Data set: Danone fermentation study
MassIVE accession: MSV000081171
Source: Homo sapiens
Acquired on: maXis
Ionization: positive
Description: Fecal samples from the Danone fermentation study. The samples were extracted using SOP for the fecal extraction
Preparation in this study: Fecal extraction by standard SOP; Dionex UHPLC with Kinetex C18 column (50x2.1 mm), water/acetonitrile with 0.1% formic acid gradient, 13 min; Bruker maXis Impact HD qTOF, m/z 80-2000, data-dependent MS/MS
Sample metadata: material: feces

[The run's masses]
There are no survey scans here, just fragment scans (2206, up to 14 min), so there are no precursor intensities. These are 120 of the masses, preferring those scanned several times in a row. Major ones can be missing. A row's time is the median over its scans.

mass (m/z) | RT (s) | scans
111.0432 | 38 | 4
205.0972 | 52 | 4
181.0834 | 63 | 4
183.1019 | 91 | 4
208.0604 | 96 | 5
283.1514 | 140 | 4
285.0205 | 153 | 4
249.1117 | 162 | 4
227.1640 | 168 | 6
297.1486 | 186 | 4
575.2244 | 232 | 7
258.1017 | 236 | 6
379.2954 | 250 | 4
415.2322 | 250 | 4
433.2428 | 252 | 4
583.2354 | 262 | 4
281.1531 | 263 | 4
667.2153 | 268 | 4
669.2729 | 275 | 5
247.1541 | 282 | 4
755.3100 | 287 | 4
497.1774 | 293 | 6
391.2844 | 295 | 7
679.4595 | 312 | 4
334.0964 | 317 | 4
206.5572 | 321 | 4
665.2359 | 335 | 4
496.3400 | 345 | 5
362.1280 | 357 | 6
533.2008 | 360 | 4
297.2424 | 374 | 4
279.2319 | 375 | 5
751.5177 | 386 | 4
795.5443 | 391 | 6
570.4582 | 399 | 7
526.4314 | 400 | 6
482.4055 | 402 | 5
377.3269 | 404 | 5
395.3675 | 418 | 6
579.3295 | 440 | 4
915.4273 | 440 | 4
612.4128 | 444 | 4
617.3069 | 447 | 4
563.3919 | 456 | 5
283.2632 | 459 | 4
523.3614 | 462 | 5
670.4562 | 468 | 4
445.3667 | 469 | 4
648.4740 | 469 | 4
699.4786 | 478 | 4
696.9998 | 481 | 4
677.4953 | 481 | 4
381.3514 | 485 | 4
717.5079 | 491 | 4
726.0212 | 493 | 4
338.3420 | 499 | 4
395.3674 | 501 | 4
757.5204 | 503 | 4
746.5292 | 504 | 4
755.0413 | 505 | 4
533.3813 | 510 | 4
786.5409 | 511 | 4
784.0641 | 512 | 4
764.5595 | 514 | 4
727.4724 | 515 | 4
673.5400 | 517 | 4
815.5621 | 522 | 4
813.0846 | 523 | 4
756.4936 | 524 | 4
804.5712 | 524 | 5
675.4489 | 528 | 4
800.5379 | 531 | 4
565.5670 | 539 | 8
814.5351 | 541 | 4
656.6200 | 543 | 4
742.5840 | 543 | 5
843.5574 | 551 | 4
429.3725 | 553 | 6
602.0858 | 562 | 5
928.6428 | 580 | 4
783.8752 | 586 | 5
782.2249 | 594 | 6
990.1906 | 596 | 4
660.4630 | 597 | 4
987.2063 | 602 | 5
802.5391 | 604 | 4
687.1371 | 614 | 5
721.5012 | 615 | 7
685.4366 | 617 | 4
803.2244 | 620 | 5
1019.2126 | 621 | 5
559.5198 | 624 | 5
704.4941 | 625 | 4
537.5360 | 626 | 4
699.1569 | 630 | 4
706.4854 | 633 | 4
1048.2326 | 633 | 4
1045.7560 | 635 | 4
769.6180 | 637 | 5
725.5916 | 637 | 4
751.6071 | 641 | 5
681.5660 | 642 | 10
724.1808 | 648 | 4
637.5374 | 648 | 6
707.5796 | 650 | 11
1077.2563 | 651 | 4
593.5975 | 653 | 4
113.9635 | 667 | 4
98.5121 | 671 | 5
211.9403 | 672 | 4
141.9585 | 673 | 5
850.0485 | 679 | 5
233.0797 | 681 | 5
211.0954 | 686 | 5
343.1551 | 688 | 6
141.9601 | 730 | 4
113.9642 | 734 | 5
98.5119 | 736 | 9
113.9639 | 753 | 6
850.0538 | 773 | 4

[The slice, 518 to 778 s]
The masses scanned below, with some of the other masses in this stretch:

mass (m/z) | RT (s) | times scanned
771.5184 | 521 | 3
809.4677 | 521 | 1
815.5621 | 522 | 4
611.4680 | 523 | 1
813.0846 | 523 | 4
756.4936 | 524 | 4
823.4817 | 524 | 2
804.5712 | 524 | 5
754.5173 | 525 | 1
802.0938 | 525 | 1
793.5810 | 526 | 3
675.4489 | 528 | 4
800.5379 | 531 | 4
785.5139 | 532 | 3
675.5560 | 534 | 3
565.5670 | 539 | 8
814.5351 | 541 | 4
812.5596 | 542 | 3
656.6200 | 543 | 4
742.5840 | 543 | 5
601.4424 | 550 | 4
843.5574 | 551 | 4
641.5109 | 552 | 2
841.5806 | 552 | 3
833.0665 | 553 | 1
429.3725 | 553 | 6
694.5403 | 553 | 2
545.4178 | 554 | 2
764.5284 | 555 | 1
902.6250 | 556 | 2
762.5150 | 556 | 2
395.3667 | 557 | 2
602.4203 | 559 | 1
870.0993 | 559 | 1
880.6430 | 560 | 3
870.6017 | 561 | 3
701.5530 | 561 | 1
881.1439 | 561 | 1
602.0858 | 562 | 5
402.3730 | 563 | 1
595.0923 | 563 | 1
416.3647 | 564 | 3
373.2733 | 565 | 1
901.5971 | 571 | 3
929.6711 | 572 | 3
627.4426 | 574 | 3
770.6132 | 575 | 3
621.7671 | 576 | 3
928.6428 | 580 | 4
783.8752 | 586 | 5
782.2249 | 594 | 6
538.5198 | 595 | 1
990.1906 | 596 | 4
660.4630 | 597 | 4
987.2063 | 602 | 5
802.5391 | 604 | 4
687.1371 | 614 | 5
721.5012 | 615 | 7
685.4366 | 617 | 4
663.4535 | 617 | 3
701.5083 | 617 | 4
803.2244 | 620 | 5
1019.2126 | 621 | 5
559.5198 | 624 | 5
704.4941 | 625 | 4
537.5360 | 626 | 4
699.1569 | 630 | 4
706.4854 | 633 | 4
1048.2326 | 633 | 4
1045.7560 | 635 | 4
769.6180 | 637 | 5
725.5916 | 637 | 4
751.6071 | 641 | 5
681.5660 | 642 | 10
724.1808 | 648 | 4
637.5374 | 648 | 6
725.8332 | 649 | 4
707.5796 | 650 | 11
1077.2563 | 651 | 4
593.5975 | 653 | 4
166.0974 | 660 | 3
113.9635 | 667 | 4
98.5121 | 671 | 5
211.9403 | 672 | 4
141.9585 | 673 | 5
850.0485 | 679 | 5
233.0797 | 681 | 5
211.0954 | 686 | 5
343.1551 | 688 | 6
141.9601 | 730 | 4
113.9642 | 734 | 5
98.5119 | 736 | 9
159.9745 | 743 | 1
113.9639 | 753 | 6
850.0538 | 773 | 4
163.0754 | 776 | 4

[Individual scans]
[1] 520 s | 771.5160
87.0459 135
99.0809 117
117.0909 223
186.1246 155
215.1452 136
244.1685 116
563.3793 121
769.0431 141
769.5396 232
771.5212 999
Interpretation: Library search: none. Formula: undetermined. By mass alone: 99.0809 C6H11O+.

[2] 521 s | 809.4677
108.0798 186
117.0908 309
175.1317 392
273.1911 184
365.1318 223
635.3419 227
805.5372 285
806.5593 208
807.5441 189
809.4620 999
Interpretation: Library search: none. Formula: undetermined. By mass alone: 108.0798 C7H10N+.

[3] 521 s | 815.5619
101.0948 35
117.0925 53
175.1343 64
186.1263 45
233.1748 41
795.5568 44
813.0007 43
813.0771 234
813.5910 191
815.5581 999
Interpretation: Tentative composition C42H82NNaO10P+. What was isolated is the M+1 isotope of that ion.

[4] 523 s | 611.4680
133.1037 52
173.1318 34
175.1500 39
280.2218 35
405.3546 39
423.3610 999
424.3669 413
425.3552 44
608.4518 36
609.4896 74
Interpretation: Ion C39H63O5+, likely [M+H]+ of C39H62O5; structure open. This scan alone may not settle the call. (p = 0.81).
Peak formulas, by exact mass: 423.3610 C30H47O+ (loss of C9H16O4)

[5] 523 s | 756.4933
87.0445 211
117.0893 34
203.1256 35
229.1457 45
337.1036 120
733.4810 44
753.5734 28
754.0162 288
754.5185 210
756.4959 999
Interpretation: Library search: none. Formula: undetermined. By mass alone: 87.0445 C4H7O2+.

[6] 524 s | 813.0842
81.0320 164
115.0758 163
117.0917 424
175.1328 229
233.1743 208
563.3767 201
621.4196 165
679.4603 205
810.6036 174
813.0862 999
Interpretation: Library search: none. Formula: undetermined. By mass alone: 117.0917 C6H13O2+, 115.0758 C6H11O2+.

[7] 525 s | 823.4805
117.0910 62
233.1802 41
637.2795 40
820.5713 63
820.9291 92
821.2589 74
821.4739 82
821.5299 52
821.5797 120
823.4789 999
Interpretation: Tentative composition C42H72NaO14+. This scan alone may not settle the call.

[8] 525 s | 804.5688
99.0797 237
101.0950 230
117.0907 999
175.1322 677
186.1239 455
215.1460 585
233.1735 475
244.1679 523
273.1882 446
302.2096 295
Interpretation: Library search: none. Formula: undetermined.

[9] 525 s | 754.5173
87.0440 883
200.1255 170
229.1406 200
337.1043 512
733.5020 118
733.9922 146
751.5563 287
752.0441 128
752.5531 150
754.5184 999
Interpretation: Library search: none. Formula: undetermined. By mass alone: 87.0440 C4H7O2+.

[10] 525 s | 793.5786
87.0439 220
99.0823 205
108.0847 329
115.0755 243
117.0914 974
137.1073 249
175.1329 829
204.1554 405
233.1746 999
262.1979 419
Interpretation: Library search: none. Formula: undetermined. By mass alone: 137.1073 C8H13N2+, 117.0914 C6H13O2+, 115.0755 C6H11O2+, 87.0439 C4H7O2+.

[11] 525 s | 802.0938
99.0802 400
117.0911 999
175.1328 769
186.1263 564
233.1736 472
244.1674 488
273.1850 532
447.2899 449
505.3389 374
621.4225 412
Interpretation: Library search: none. Formula: undetermined. By mass alone: 117.0911 C6H13O2+.

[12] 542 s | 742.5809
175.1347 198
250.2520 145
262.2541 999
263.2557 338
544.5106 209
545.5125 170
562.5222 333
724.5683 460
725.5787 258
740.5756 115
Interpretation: Ion C42H80NO9+, likely [M+H]+ of C42H79NO9; structure open. (p = 0.97).
Peak formulas, by exact mass: 175.1347 C12H17N+•; 250.2520 C17H32N+; 262.2541 C18H32N+; 544.5106 C36H66NO2+ (loss of C6H14O7); 545.5125 C33H69O5+ (loss of C9H11NO4); 562.5222 C36H68NO3+ (loss of C6H12O6); 724.5683 C42H78NO8+ (loss of H2O); 725.5787 C42H79NO8+•

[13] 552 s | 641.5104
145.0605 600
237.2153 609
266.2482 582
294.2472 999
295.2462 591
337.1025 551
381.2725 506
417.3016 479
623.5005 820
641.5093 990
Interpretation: Tentative composition C36H69N2O7+.

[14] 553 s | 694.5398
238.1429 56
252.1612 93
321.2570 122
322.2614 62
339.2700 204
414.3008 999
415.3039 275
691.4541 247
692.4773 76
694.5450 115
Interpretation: Tentative composition C44H72NO5+. (p = 0.74).
Peak formulas, by exact mass: 238.1429 C13H20NO3+; 321.2570 C24H33+; 339.2700 C24H35O+; 414.3008 C26H40NO3+; 694.5450 C44H72NO5+ precursor

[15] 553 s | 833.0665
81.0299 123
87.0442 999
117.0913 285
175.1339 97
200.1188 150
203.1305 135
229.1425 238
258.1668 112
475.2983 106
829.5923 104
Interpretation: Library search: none. Formula: undetermined. By mass alone: 117.0913 C6H13O2+, 87.0442 C4H7O2+.

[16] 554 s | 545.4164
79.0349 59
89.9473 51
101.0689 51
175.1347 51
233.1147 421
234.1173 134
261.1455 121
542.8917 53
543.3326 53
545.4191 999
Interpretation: Tentative composition C34H57O5+. This scan alone may not settle the call.

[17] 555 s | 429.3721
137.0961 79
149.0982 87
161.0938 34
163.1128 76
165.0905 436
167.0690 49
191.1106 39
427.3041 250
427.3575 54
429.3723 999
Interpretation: The ion is C29H49O2+.

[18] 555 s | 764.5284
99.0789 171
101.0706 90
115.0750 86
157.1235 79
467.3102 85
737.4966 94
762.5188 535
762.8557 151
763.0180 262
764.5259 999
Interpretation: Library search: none. Formula: undetermined. By mass alone: 101.0706 C4H9N2O+.

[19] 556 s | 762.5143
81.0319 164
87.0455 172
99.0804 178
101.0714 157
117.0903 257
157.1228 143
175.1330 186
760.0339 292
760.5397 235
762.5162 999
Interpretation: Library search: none. Formula: undetermined. By mass alone: 157.1228 C9H17O2+, 101.0714 C4H9N2O+.

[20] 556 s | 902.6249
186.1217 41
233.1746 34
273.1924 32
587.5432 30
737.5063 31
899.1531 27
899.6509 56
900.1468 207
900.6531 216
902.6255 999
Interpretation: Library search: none. Formula: undetermined.

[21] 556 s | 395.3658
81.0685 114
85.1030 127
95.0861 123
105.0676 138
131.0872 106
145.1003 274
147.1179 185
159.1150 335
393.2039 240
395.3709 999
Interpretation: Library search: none. Formula: undetermined. By mass alone: 145.1003 C11H13+, 95.0861 C7H11+.

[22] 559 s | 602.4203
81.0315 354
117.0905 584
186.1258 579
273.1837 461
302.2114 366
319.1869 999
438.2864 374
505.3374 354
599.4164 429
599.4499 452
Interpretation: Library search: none. Formula: undetermined.

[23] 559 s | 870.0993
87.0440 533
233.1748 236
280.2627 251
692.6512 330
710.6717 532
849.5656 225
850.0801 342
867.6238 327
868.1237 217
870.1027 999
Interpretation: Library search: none. Formula: undetermined. By mass alone: 87.0440 C4H7O2+.

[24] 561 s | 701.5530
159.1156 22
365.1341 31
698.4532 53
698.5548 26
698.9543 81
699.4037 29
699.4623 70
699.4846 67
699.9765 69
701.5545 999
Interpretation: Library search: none. Formula: undetermined.

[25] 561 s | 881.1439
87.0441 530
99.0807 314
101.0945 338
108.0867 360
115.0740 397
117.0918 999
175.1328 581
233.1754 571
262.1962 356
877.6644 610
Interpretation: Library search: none. Formula: undetermined. By mass alone: 117.0918 C6H13O2+, 99.0807 C6H11O+, 87.0441 C4H7O2+.

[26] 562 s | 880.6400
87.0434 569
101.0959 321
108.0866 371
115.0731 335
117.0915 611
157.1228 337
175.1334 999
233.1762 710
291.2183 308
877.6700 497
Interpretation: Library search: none. Formula: undetermined. By mass alone: 157.1228 C9H17O2+, 117.0915 C6H13O2+, 87.0434 C4H7O2+.

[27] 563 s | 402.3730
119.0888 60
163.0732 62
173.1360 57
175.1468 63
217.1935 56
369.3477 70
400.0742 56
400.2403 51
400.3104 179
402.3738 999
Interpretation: Tentative composition C27H48NO+. This scan alone may not settle the call.

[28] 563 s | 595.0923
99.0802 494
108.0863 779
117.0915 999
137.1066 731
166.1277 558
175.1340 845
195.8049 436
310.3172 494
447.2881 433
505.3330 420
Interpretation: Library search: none. Formula: undetermined. By mass alone: 137.1066 C8H13N2+, 117.0915 C6H13O2+.

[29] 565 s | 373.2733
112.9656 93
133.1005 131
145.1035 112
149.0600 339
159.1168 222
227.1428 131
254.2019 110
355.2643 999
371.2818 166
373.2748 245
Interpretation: The ion is C24H37O3+. (p = 0.99).
Peak formulas, by exact mass: 133.1005 C10H13+; 149.0600 C9H9O2+; 159.1168 C12H15+; 227.1428 C16H19O+ (loss of C8H18O2); 254.2019 C19H26+•; 355.2643 C24H35O2+ (loss of H2O); 373.2748 C24H37O3+ precursor

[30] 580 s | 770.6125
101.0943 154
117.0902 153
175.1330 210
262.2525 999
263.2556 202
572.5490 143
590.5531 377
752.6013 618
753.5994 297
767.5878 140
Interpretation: Ion C44H84NO9+, likely [M+H]+ of C44H83NO9; structure open. (p = 0.94).
Peak formulas, by exact mass: 117.0902 C6H13O2+; 175.1330 C9H19O3+; 262.2525 C18H32N+; 590.5531 C38H72NO3+ (loss of C6H12O6); 752.6013 C44H82NO8+ (loss of H2O)

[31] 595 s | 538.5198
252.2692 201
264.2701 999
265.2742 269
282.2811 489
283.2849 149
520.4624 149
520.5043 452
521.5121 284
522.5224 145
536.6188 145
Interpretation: The fragments point to ceramide: Cer 18:1;O2/16:0, C34H67NO3, [M+H]+.
Peak formulas, by exact mass: 252.2692 C17H34N+

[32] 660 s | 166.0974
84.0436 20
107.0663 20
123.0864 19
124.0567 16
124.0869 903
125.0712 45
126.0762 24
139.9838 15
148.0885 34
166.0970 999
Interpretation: Ion C8H12N3O+, likely [M+H]+ of C8H11N3O; structure open. (p = 0.98). Class: Organonitrogen compounds.
Ranked candidates for C8H11N3O [M+H]+: N-(4,6-dimethylpyrimidin-2-yl)acetamide, CC(=O)Nc1nc(C)cc(C)n1, p=0.05; N-(2,5-dimethylpyrimidin-4-yl)acetamide, CC(=O)Nc1nc(C)ncc1C (in silico), p=0.05; something else, p=0.90
Peak formulas, by exact mass: 124.0869 C6H10N3+ (loss of C2H2O); 125.0712 C6H9N2O+ (loss of C2H3N); 166.0970 C8H12N3O+ precursor

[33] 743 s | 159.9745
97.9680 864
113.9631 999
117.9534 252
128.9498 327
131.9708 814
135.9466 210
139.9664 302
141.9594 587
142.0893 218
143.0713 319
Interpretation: Likely inorganic or metal-containing ion. (p = 0.65)

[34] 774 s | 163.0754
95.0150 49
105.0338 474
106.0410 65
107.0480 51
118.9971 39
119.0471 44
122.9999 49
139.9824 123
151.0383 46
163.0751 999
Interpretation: Ion C10H11O2+, likely [M+H]+ of C10H10O2; structure open. (p = 0.92).
Ranked candidates for C10H10O2 [M+H]+: Benzoylacetone, CC(=O)CC(=O)c1ccccc1, p=0.36; Allyl benzoate, C=CCOC(=O)c1ccccc1, p=0.11; 2-(4H-pyran-2-yl)-4H-pyran, C1=COC(C2=CCC=CO2)=CC1, p=0.11; something else, p=0.42
Peak formulas, by exact mass: 105.0338 C7H5O+ (loss of C3H6O); 106.0410 C7H6O+•; 163.0751 C10H11O2+ precursor

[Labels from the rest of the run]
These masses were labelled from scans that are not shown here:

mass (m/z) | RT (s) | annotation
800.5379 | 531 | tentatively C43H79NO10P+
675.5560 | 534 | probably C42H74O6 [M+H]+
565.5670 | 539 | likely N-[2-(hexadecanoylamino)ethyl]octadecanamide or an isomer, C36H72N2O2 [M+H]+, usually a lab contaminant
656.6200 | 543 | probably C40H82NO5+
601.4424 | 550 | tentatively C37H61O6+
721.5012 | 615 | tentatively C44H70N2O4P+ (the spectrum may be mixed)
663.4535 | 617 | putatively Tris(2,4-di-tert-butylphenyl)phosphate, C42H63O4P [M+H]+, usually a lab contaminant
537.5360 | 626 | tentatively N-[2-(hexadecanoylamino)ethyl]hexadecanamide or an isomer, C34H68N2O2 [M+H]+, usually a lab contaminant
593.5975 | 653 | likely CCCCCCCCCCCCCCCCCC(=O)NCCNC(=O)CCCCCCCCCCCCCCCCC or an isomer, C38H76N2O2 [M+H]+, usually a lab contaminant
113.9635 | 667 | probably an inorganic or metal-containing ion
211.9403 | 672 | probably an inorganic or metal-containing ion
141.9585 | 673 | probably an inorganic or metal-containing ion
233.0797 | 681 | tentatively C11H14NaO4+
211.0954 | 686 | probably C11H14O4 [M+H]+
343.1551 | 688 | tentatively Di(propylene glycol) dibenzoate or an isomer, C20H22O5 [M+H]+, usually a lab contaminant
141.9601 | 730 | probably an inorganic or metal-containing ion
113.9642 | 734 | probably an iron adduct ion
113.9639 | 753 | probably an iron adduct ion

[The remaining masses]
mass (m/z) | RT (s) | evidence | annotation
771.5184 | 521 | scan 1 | unknown
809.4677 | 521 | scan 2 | unknown
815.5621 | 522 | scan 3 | perhaps an isotope peak of C42H82NNaO10P+
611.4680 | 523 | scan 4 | probably C39H62O5 [M+H]+
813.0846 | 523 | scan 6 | unknown
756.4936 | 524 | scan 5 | unknown
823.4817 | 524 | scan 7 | tentatively C42H72NaO14+
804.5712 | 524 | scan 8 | unknown
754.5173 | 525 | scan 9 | unknown
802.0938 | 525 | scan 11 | unknown
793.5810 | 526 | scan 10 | unknown
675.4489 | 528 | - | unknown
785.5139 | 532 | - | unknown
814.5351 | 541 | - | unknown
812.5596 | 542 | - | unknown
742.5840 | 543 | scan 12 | probably C42H79NO9 [M+H]+
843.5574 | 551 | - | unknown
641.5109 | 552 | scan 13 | tentatively C36H69N2O7+
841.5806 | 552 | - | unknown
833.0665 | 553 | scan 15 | unknown
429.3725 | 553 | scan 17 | probably C29H49O2+
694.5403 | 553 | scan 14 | tentatively C44H72NO5+
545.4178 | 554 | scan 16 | tentatively C34H57O5+
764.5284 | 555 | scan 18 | unknown
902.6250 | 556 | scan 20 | unknown
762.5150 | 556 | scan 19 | unknown
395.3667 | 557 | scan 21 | unknown
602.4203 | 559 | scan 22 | unknown
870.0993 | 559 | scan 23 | unknown
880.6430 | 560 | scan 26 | unknown
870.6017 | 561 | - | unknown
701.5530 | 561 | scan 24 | unknown
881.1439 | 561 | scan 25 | unknown
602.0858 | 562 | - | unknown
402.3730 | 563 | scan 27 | tentatively C27H48NO+
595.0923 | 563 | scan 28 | unknown
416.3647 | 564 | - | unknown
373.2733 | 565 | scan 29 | C24H37O3+
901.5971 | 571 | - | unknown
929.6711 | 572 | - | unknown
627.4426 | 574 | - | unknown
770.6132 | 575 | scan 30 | probably C44H83NO9 [M+H]+
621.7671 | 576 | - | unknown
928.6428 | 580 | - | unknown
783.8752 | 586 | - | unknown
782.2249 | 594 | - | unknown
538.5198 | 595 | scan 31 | Cer 18:1;O2/16:0, C34H67NO3 [M+H]+
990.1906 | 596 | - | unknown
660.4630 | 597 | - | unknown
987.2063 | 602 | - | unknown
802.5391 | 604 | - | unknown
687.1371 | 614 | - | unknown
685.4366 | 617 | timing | probably [M+Na]+ of the molecule that gives 663.4535 (putatively Tris(2,4-di-tert-butylphenyl)phosphate), usually a lab contaminant
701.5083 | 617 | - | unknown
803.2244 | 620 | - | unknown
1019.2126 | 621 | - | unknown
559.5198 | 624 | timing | probably [M+Na]+ of the molecule that gives 537.5360 (tentatively N-[2-(hexadecanoylamino)ethyl]hexadecanamide or an isomer), usually a lab contaminant
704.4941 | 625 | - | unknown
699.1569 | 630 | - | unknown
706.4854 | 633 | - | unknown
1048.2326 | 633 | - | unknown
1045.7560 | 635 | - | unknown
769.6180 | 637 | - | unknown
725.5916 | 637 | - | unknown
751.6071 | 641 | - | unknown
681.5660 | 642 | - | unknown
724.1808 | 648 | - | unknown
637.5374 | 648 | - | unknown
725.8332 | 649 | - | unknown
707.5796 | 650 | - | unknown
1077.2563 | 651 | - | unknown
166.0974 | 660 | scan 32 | probably C8H11N3O [M+H]+
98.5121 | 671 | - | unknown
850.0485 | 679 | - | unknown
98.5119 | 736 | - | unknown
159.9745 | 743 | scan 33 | probably an inorganic or metal-containing ion
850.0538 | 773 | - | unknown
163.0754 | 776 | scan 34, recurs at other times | probably C10H10O2 [M+H]+ (perhaps background, or a peak's tail)

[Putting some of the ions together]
- At 617 s, 2 masses probably come from one molecule, putatively Tris(2,4-di-tert-butylphenyl)phosphate (C42H63O4P), usually a lab contaminant: 663.4535 [M+H]+ and 685.4366 [M+Na]+.
- At 626 s, 2 masses probably come from one molecule, tentatively N-[2-(hexadecanoylamino)ethyl]hexadecanamide or an isomer (C34H68N2O2), usually a lab contaminant: 537.5360 [M+H]+ and 559.5198 [M+Na]+.